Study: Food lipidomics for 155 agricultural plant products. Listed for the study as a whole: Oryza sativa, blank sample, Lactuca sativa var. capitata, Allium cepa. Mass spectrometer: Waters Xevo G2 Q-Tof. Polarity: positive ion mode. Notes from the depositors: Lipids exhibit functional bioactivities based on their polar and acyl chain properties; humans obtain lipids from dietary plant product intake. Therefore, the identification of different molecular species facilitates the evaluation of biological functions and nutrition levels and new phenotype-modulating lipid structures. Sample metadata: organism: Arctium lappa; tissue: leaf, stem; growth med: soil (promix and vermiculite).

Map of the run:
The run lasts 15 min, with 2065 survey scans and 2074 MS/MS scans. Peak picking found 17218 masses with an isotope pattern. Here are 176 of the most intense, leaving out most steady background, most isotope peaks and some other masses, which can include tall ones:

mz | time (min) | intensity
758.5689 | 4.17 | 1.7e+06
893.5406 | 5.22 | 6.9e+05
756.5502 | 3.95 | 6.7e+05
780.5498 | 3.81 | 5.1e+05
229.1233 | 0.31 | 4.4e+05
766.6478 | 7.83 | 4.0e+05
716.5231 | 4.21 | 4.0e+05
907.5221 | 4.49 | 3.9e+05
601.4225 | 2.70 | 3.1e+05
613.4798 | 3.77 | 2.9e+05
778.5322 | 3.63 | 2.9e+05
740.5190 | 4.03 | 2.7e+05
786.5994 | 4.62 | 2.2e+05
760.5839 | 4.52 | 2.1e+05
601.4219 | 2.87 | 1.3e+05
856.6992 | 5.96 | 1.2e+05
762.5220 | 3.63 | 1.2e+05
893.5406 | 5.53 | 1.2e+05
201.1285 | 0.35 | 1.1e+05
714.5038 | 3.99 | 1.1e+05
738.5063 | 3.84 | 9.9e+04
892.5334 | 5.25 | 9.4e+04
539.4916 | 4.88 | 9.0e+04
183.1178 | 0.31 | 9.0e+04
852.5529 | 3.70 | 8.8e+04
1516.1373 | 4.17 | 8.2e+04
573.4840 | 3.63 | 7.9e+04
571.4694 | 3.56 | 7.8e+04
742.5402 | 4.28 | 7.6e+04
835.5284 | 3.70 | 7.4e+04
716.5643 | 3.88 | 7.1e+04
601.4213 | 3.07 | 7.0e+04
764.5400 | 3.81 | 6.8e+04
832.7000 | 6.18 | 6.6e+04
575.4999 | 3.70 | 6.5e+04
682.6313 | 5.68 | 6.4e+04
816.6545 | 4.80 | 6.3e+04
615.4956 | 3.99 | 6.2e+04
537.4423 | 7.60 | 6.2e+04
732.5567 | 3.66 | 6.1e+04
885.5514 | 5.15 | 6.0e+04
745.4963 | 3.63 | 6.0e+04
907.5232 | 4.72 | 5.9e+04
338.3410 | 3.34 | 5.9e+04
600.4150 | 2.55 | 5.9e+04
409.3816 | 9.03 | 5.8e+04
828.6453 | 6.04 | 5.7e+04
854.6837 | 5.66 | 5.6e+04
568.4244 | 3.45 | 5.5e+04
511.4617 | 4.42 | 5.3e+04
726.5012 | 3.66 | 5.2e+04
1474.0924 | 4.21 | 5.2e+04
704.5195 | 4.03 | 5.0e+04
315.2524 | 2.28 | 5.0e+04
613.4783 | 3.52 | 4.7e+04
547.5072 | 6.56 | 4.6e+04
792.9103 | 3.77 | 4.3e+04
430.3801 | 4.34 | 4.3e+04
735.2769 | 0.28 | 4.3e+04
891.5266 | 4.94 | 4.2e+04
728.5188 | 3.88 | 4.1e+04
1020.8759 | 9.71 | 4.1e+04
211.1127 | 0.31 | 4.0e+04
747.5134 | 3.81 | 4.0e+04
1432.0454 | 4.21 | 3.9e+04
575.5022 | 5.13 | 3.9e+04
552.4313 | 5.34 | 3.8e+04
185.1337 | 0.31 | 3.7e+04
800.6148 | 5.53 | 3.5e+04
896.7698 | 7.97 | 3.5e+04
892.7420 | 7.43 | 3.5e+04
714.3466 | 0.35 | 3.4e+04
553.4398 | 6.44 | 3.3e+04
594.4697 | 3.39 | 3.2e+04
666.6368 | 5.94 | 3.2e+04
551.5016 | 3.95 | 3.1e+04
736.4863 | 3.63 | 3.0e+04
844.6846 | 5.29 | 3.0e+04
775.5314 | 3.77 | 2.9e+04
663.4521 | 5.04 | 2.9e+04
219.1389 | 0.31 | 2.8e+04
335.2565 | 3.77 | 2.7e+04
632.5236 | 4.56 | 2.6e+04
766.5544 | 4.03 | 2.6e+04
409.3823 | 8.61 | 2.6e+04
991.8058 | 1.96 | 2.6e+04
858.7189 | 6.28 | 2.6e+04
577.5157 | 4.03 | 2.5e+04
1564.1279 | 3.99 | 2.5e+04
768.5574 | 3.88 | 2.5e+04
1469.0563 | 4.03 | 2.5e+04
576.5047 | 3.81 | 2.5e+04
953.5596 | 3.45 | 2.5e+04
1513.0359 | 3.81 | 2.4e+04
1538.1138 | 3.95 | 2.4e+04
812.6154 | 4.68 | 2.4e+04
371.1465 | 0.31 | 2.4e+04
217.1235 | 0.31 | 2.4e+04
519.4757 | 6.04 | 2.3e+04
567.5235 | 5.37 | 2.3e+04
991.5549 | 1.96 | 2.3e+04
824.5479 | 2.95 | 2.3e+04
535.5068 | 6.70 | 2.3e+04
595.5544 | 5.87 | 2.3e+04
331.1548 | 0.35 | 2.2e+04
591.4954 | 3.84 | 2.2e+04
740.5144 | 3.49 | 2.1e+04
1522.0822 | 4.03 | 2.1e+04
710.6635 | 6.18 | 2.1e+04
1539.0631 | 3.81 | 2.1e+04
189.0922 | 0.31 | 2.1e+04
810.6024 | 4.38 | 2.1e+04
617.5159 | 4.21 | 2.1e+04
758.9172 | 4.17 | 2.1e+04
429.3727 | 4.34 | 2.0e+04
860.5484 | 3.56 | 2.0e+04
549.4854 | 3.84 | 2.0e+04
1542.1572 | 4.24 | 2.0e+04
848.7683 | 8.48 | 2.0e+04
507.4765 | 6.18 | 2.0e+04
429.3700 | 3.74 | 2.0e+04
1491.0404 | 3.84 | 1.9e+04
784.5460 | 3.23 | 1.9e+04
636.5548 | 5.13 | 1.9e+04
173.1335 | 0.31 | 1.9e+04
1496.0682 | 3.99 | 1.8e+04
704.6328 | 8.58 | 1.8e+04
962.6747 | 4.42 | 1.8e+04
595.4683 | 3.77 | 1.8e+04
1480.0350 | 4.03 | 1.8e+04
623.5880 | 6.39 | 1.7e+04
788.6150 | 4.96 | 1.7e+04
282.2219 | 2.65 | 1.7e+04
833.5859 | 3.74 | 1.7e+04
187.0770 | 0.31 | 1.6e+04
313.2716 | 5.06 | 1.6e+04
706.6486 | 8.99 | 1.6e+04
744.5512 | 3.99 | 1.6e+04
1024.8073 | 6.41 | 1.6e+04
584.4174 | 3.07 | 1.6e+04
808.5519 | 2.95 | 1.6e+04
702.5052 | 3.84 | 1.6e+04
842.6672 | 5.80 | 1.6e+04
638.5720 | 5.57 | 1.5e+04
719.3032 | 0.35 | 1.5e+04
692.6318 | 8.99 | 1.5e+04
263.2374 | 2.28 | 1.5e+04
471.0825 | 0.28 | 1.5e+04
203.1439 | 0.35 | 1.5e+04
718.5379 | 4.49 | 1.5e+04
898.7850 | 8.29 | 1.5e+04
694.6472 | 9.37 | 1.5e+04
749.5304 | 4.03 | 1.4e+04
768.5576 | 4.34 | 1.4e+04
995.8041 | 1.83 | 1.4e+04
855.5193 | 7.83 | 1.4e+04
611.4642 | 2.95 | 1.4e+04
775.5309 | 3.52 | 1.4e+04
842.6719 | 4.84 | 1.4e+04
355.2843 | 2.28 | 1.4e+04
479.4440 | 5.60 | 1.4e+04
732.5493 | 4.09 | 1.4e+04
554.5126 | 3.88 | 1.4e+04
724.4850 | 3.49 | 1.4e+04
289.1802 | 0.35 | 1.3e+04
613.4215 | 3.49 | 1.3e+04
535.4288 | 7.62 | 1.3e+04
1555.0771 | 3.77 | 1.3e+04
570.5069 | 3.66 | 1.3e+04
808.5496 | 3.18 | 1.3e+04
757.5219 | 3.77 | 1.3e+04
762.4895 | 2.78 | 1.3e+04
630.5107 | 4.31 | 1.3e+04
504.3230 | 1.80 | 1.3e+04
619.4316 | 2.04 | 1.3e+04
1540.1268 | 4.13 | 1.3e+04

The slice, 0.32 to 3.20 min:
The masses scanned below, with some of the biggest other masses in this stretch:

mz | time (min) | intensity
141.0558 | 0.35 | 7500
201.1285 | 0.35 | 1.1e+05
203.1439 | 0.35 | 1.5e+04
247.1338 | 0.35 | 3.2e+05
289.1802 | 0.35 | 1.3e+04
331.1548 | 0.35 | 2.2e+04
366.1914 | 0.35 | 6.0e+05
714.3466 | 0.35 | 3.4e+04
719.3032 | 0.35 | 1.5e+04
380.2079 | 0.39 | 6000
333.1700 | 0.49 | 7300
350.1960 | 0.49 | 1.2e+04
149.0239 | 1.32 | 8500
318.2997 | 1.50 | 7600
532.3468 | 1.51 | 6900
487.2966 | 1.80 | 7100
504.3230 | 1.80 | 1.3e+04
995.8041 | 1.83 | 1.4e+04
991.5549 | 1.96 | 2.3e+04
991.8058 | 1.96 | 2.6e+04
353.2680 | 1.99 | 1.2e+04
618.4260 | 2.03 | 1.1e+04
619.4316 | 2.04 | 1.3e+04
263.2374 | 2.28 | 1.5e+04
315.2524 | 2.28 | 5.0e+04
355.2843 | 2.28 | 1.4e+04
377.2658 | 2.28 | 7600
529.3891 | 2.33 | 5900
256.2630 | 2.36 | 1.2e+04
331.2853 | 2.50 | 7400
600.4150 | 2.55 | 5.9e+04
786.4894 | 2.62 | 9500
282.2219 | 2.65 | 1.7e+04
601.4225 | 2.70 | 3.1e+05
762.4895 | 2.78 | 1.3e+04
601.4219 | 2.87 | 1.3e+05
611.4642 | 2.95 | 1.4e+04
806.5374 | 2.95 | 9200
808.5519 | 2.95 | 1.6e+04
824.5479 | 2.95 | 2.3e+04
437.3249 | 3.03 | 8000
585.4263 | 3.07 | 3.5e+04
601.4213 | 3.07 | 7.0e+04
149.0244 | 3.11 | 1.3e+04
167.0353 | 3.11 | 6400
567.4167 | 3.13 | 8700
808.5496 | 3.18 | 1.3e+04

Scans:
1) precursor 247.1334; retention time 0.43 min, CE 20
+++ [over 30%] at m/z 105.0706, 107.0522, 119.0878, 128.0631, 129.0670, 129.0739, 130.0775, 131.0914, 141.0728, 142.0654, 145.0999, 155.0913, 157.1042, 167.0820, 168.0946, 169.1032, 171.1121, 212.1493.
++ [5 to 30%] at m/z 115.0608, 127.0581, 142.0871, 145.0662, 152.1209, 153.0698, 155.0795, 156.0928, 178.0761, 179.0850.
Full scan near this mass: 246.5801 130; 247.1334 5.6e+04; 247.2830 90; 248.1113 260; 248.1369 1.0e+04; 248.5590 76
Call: Ion formula probably C15H19O3+. Much of the strong signal is not assigned to this ion.

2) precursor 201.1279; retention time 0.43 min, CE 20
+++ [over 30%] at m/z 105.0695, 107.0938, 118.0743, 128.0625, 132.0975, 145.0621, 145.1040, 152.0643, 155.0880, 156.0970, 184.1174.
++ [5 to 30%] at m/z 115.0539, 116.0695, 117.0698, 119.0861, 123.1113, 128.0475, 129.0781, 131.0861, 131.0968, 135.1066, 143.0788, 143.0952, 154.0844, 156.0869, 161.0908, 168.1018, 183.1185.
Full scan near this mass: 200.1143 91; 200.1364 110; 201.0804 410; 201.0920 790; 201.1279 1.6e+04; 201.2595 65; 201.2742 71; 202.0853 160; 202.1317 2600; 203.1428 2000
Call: Ion formula C14H17O+; adduct and structure open. A better scan would help confirm this. Much of the strong signal is not assigned to this ion.

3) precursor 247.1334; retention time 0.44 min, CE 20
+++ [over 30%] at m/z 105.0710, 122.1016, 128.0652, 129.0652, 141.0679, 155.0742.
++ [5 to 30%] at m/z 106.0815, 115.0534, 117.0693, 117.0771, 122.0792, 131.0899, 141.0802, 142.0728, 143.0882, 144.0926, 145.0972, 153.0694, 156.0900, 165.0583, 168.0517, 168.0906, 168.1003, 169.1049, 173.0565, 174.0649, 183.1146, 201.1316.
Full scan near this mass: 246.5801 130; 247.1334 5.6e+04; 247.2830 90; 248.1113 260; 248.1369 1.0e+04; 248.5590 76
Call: Ion formula C15H19O3+; adduct and structure open. Much of the strong signal is not assigned to this ion.

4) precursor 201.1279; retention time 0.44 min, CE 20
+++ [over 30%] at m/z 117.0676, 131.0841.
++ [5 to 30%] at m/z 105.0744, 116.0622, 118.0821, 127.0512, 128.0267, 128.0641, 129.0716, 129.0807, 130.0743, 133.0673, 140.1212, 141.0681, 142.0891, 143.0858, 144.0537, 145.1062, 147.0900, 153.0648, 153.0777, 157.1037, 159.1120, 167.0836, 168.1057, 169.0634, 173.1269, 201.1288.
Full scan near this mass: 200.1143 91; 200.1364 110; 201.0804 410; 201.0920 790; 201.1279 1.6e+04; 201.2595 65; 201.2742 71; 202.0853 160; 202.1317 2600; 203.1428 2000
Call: Ion formula C14H17O+; adduct and structure open. A better scan would help confirm this. Much of the strong signal is not assigned to this ion.

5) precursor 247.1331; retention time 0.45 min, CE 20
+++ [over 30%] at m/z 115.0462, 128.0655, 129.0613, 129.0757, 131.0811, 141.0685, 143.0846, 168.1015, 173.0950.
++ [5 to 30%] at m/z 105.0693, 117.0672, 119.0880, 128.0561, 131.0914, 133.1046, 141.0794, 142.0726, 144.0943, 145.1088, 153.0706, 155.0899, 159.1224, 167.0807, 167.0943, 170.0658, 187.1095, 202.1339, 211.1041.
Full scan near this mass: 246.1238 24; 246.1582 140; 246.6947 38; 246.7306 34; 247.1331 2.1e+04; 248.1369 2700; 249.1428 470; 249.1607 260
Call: Ion formula probably C15H19O3+. Much of the strong signal is not assigned to this ion.

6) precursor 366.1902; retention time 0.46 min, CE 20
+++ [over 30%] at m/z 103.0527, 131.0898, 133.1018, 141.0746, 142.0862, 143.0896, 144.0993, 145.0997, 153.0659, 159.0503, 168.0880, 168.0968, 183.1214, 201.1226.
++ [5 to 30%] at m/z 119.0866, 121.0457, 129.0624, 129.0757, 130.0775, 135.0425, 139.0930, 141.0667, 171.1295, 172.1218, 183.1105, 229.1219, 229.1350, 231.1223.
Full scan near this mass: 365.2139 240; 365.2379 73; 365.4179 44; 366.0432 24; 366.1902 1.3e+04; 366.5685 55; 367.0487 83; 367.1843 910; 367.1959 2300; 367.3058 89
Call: Ion formula C19H28NO6+; adduct and structure open. Much of the strong signal is not assigned to this ion.

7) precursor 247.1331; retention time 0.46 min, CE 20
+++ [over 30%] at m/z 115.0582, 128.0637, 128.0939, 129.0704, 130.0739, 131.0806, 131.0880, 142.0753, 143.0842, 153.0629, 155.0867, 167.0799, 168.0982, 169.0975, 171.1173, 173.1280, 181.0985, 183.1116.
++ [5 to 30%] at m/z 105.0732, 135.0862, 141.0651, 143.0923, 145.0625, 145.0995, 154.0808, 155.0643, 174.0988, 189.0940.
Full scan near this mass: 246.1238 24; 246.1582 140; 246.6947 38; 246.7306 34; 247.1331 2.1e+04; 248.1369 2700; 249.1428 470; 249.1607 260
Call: Ion formula C15H19O3+; adduct and structure open. Much of the strong signal is not assigned to this ion.

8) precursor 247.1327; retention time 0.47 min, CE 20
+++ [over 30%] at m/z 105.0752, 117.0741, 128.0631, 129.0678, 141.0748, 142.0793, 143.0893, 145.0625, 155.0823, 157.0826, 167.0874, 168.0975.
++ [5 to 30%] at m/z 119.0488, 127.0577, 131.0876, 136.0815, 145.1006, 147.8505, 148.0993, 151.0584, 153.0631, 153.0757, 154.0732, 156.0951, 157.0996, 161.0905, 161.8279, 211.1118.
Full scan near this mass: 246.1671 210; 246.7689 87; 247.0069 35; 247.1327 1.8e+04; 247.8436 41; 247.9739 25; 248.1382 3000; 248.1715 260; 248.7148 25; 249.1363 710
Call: Ion formula C15H19O3+; adduct and structure open. Much of the strong signal is not assigned to this ion.

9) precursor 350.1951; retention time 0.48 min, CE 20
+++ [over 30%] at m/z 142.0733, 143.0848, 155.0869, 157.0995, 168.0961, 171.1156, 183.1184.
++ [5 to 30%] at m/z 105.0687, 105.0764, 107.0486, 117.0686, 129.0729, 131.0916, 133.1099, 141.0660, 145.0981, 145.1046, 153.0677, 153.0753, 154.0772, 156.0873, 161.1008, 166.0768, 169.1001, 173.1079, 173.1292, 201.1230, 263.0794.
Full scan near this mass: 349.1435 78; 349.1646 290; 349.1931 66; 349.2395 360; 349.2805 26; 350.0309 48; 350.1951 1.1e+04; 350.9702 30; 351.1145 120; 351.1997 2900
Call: Ion formula probably C19H28NO5+. A better scan would help confirm this.

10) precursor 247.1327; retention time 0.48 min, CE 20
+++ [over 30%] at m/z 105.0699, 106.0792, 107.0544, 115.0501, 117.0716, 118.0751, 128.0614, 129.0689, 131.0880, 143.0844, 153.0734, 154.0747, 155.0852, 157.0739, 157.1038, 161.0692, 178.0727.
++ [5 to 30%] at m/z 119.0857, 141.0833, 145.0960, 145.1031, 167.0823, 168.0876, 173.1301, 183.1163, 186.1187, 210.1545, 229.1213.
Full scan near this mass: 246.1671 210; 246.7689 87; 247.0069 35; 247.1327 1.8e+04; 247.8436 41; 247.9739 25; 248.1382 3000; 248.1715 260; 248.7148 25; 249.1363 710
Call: Ion formula C15H19O3+; adduct and structure open. Much of the strong signal is not assigned to this ion.

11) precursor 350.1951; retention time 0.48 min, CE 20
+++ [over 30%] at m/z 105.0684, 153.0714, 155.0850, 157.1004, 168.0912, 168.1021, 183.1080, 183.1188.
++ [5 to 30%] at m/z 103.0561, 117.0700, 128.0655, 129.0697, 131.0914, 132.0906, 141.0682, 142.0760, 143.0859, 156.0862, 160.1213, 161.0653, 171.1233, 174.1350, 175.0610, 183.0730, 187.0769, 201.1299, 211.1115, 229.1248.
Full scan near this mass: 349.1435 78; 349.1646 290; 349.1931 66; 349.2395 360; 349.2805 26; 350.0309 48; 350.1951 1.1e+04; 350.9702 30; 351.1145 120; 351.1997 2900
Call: Ion formula probably C19H28NO5+. A better scan would help confirm this. Much of the strong signal is not assigned to this ion.

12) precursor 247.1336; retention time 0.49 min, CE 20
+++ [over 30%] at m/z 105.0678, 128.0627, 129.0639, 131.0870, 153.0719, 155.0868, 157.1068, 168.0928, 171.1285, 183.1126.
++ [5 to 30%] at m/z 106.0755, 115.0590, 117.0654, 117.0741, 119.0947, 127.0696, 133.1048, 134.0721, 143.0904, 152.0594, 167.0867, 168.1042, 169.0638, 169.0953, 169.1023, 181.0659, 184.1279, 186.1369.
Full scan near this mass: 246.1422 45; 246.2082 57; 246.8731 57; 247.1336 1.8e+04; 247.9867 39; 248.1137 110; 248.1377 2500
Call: Ion formula probably C15H19O3+. Much of the strong signal is not assigned to this ion.

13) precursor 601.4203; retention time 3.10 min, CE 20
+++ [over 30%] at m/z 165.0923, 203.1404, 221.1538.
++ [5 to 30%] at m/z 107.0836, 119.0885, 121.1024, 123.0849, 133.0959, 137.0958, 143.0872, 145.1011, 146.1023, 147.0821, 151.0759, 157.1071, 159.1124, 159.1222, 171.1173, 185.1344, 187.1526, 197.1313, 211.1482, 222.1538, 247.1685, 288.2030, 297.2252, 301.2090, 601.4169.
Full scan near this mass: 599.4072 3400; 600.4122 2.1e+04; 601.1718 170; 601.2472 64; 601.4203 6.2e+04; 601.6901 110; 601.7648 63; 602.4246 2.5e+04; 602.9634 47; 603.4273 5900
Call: Ion formula C40H57O4+; adduct and structure open. A better scan would help confirm this.

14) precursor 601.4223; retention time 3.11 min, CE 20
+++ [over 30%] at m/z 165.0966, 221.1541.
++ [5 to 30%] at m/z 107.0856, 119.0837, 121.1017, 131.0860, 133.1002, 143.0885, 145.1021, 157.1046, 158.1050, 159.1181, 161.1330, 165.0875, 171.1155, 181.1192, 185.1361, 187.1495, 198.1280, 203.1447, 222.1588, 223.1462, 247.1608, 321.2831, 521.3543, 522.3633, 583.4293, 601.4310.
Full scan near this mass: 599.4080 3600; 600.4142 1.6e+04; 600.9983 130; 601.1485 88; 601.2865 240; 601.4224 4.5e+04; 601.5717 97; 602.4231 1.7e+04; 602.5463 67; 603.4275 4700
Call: Ion formula C40H57O4+; adduct and structure open. A better scan would help confirm this. Estimated probability 0.96.
Peak formulas, by exact mass: 107.0856 C8H11+; 121.1017 C9H13+; 131.0860 C10H11+; 133.1002 C10H13+; 145.1021 C11H13+; 161.1330 C12H17+; 221.1541 C14H21O2+; 601.4310 C40H57O4+ precursor

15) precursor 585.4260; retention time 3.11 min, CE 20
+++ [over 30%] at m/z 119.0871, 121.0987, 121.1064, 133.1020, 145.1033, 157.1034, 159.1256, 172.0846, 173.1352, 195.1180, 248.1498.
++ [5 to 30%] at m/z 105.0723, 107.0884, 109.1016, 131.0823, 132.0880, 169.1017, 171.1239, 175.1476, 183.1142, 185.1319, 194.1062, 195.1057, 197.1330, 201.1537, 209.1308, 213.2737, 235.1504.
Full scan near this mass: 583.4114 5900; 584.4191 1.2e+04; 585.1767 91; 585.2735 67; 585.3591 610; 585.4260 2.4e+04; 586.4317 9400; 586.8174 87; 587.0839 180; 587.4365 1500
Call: Ion formula C40H57O3+; adduct and structure open. A better scan would help confirm this. Much of the strong signal is not assigned to this ion.

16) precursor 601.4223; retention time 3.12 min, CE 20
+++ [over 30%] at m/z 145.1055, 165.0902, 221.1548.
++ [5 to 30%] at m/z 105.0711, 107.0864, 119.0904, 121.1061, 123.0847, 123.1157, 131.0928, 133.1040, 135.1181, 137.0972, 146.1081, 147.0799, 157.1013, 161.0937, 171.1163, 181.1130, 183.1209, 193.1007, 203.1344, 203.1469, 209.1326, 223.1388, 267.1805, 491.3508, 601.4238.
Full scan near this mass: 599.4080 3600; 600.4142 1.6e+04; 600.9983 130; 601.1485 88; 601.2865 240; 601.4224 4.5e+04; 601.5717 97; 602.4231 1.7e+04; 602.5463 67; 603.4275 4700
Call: Ion formula probably C40H57O4+. Estimated probability 0.85.
Possible structures for C40H56O4 [M+H]+ (probability): 9'-cis-neoxanthin, CC(C=C=C1C(C)(C)CC(O)CC1(C)O)=CC=CC(C)=CC=CC=C(C)C=CC=C(C)C=CC12OC1(C)CC(O)CC2(C)C: 0.12; Nostoxanthin, CC(C=CC=C(C)C=CC1=C(C)CC(O)C(O)C1(C)C)=CC=CC=C(C)C=CC=C(C)C=CC1=C(C)CC(O)C(O)C1(C)C: 0.03; not listed: 0.85
Peak formulas, by exact mass: 107.0864 C8H11+; 137.0972 C9H13O+; 147.0799 C10H11O+; 157.1013 C12H13+; 165.0902 C10H13O2+; 171.1163 C13H15+; 193.1007 C15H13+; 209.1326 C16H17+; 221.1548 C14H21O2+; 491.3508 C33H47O3+; 601.4238 C40H57O4+ precursor

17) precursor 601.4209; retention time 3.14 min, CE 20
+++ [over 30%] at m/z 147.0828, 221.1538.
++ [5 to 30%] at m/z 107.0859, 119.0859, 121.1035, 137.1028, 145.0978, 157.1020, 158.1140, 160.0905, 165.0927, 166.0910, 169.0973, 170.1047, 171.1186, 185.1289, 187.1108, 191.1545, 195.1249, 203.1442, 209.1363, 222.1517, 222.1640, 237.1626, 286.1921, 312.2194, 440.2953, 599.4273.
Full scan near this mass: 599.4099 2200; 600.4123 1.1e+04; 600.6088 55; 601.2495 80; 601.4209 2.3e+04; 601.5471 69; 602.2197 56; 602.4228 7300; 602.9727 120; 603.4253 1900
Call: Ion formula probably C40H57O4+. A better scan would help confirm this. Much of the strong signal is not assigned to this ion.

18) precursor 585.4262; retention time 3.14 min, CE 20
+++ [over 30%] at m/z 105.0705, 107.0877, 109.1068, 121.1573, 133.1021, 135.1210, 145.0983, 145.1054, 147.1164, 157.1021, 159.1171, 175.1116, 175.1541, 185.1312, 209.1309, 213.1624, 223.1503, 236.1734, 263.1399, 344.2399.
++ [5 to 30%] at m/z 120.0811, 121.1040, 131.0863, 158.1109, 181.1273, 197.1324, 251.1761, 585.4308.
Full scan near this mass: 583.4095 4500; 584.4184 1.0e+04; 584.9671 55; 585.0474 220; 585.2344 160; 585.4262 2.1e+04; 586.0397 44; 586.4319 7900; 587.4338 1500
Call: By mass alone: 159.1171 C12H15+, 157.1021 C12H13+, 147.1164 C11H15+, 133.1021 C10H13+, 131.0863 C10H11+, 120.0811 C8H10N+, 105.0705 C8H9+. Formula: undetermined. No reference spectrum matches.

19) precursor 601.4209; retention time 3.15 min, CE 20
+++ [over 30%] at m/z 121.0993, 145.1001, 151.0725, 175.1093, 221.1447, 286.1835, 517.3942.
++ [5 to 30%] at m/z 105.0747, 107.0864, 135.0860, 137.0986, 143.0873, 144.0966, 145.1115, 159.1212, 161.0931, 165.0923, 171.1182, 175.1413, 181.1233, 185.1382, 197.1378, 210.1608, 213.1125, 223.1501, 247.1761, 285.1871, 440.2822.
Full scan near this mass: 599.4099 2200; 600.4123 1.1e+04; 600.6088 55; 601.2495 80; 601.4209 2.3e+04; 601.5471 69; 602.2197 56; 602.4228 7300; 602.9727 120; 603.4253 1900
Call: Ion formula C40H57O4+; adduct and structure open. A better scan would help confirm this. Much of the strong signal is not assigned to this ion.

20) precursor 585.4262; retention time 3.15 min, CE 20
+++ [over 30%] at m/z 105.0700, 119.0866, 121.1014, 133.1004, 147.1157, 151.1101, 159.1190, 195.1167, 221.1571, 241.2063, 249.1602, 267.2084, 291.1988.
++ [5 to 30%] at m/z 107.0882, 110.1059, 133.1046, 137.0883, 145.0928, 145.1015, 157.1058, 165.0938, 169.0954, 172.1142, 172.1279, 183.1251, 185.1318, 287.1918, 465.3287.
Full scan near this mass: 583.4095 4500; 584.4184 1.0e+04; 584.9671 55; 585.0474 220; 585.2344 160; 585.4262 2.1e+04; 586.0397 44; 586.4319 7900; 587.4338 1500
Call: Ion formula C40H57O3+; adduct and structure open. A better scan would help confirm this. Much of the strong signal is not assigned to this ion.

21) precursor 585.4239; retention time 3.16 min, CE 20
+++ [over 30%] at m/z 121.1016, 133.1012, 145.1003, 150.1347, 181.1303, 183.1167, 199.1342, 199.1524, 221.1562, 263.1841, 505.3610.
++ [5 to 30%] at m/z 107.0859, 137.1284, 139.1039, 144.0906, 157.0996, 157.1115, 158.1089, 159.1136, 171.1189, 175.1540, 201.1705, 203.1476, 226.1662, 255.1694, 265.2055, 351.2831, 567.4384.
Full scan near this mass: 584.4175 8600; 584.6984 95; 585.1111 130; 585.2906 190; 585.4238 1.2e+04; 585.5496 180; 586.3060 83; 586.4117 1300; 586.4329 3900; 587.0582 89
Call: By mass alone: 133.1012 C10H13+, 121.1016 C9H13+, 107.0859 C8H11+. Formula: undetermined. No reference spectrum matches.

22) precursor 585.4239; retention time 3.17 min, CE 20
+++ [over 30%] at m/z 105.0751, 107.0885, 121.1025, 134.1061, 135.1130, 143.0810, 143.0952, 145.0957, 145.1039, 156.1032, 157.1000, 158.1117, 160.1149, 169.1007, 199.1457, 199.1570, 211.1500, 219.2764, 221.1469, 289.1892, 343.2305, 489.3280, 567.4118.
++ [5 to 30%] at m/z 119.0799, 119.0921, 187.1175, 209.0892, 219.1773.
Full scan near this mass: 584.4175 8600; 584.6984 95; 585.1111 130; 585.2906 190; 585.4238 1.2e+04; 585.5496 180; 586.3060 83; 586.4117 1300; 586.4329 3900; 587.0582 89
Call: By mass alone: 169.1007 C13H13+, 143.0810 C6H11N2O2+. Formula: undetermined. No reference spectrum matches.

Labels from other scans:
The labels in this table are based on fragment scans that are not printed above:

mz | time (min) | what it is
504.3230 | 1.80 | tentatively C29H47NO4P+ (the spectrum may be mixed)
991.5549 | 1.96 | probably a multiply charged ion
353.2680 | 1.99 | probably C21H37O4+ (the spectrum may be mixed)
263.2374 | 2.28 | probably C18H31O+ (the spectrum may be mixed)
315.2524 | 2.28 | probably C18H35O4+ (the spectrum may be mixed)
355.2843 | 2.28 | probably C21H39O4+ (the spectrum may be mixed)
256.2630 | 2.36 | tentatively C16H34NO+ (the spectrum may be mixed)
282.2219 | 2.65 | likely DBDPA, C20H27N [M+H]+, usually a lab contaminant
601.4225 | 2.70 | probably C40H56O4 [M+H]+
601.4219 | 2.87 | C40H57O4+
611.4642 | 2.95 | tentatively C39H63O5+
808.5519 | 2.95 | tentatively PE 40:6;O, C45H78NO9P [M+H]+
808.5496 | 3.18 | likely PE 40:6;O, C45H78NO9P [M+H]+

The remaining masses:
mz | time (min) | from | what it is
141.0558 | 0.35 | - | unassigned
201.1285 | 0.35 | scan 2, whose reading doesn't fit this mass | unassigned
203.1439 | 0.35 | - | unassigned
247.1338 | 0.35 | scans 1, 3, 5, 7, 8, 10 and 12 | tentatively C15H19O3+ (the spectrum may be mixed)
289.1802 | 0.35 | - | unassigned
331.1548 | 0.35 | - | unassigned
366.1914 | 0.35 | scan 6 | probably C19H28NO6+ (the spectrum may be mixed), which with 719.3032 and 714.3466 fits [M+NH4]+ of C19H24O6
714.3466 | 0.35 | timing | probably [2M+NH4]+ of the molecule that gives 366.1914 (C19H24O6)
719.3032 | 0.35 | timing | probably [2M+Na]+ of the molecule that gives 366.1914 (C19H24O6)
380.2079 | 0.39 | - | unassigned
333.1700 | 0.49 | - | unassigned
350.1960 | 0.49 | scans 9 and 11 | tentatively C19H28NO5+
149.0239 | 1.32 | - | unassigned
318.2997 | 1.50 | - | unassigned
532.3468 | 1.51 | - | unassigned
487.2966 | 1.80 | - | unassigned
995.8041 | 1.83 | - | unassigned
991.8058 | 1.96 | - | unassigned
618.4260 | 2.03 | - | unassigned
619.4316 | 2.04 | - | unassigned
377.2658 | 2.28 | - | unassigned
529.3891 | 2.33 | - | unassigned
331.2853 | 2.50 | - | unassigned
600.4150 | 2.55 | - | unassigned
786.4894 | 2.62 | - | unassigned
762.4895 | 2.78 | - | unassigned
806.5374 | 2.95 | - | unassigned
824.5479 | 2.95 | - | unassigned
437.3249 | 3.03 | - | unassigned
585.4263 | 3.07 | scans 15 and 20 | probably C40H57O3+ (the spectrum may be mixed)
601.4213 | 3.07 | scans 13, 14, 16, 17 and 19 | probably C40H57O4+
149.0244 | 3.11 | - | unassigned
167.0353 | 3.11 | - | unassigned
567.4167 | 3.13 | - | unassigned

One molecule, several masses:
- At 0.35 min, 3 masses probably come from one molecule, C19H24O6: 366.1914 [M+NH4]+, 719.3032 [2M+Na]+ and 714.3466 [2M+NH4]+.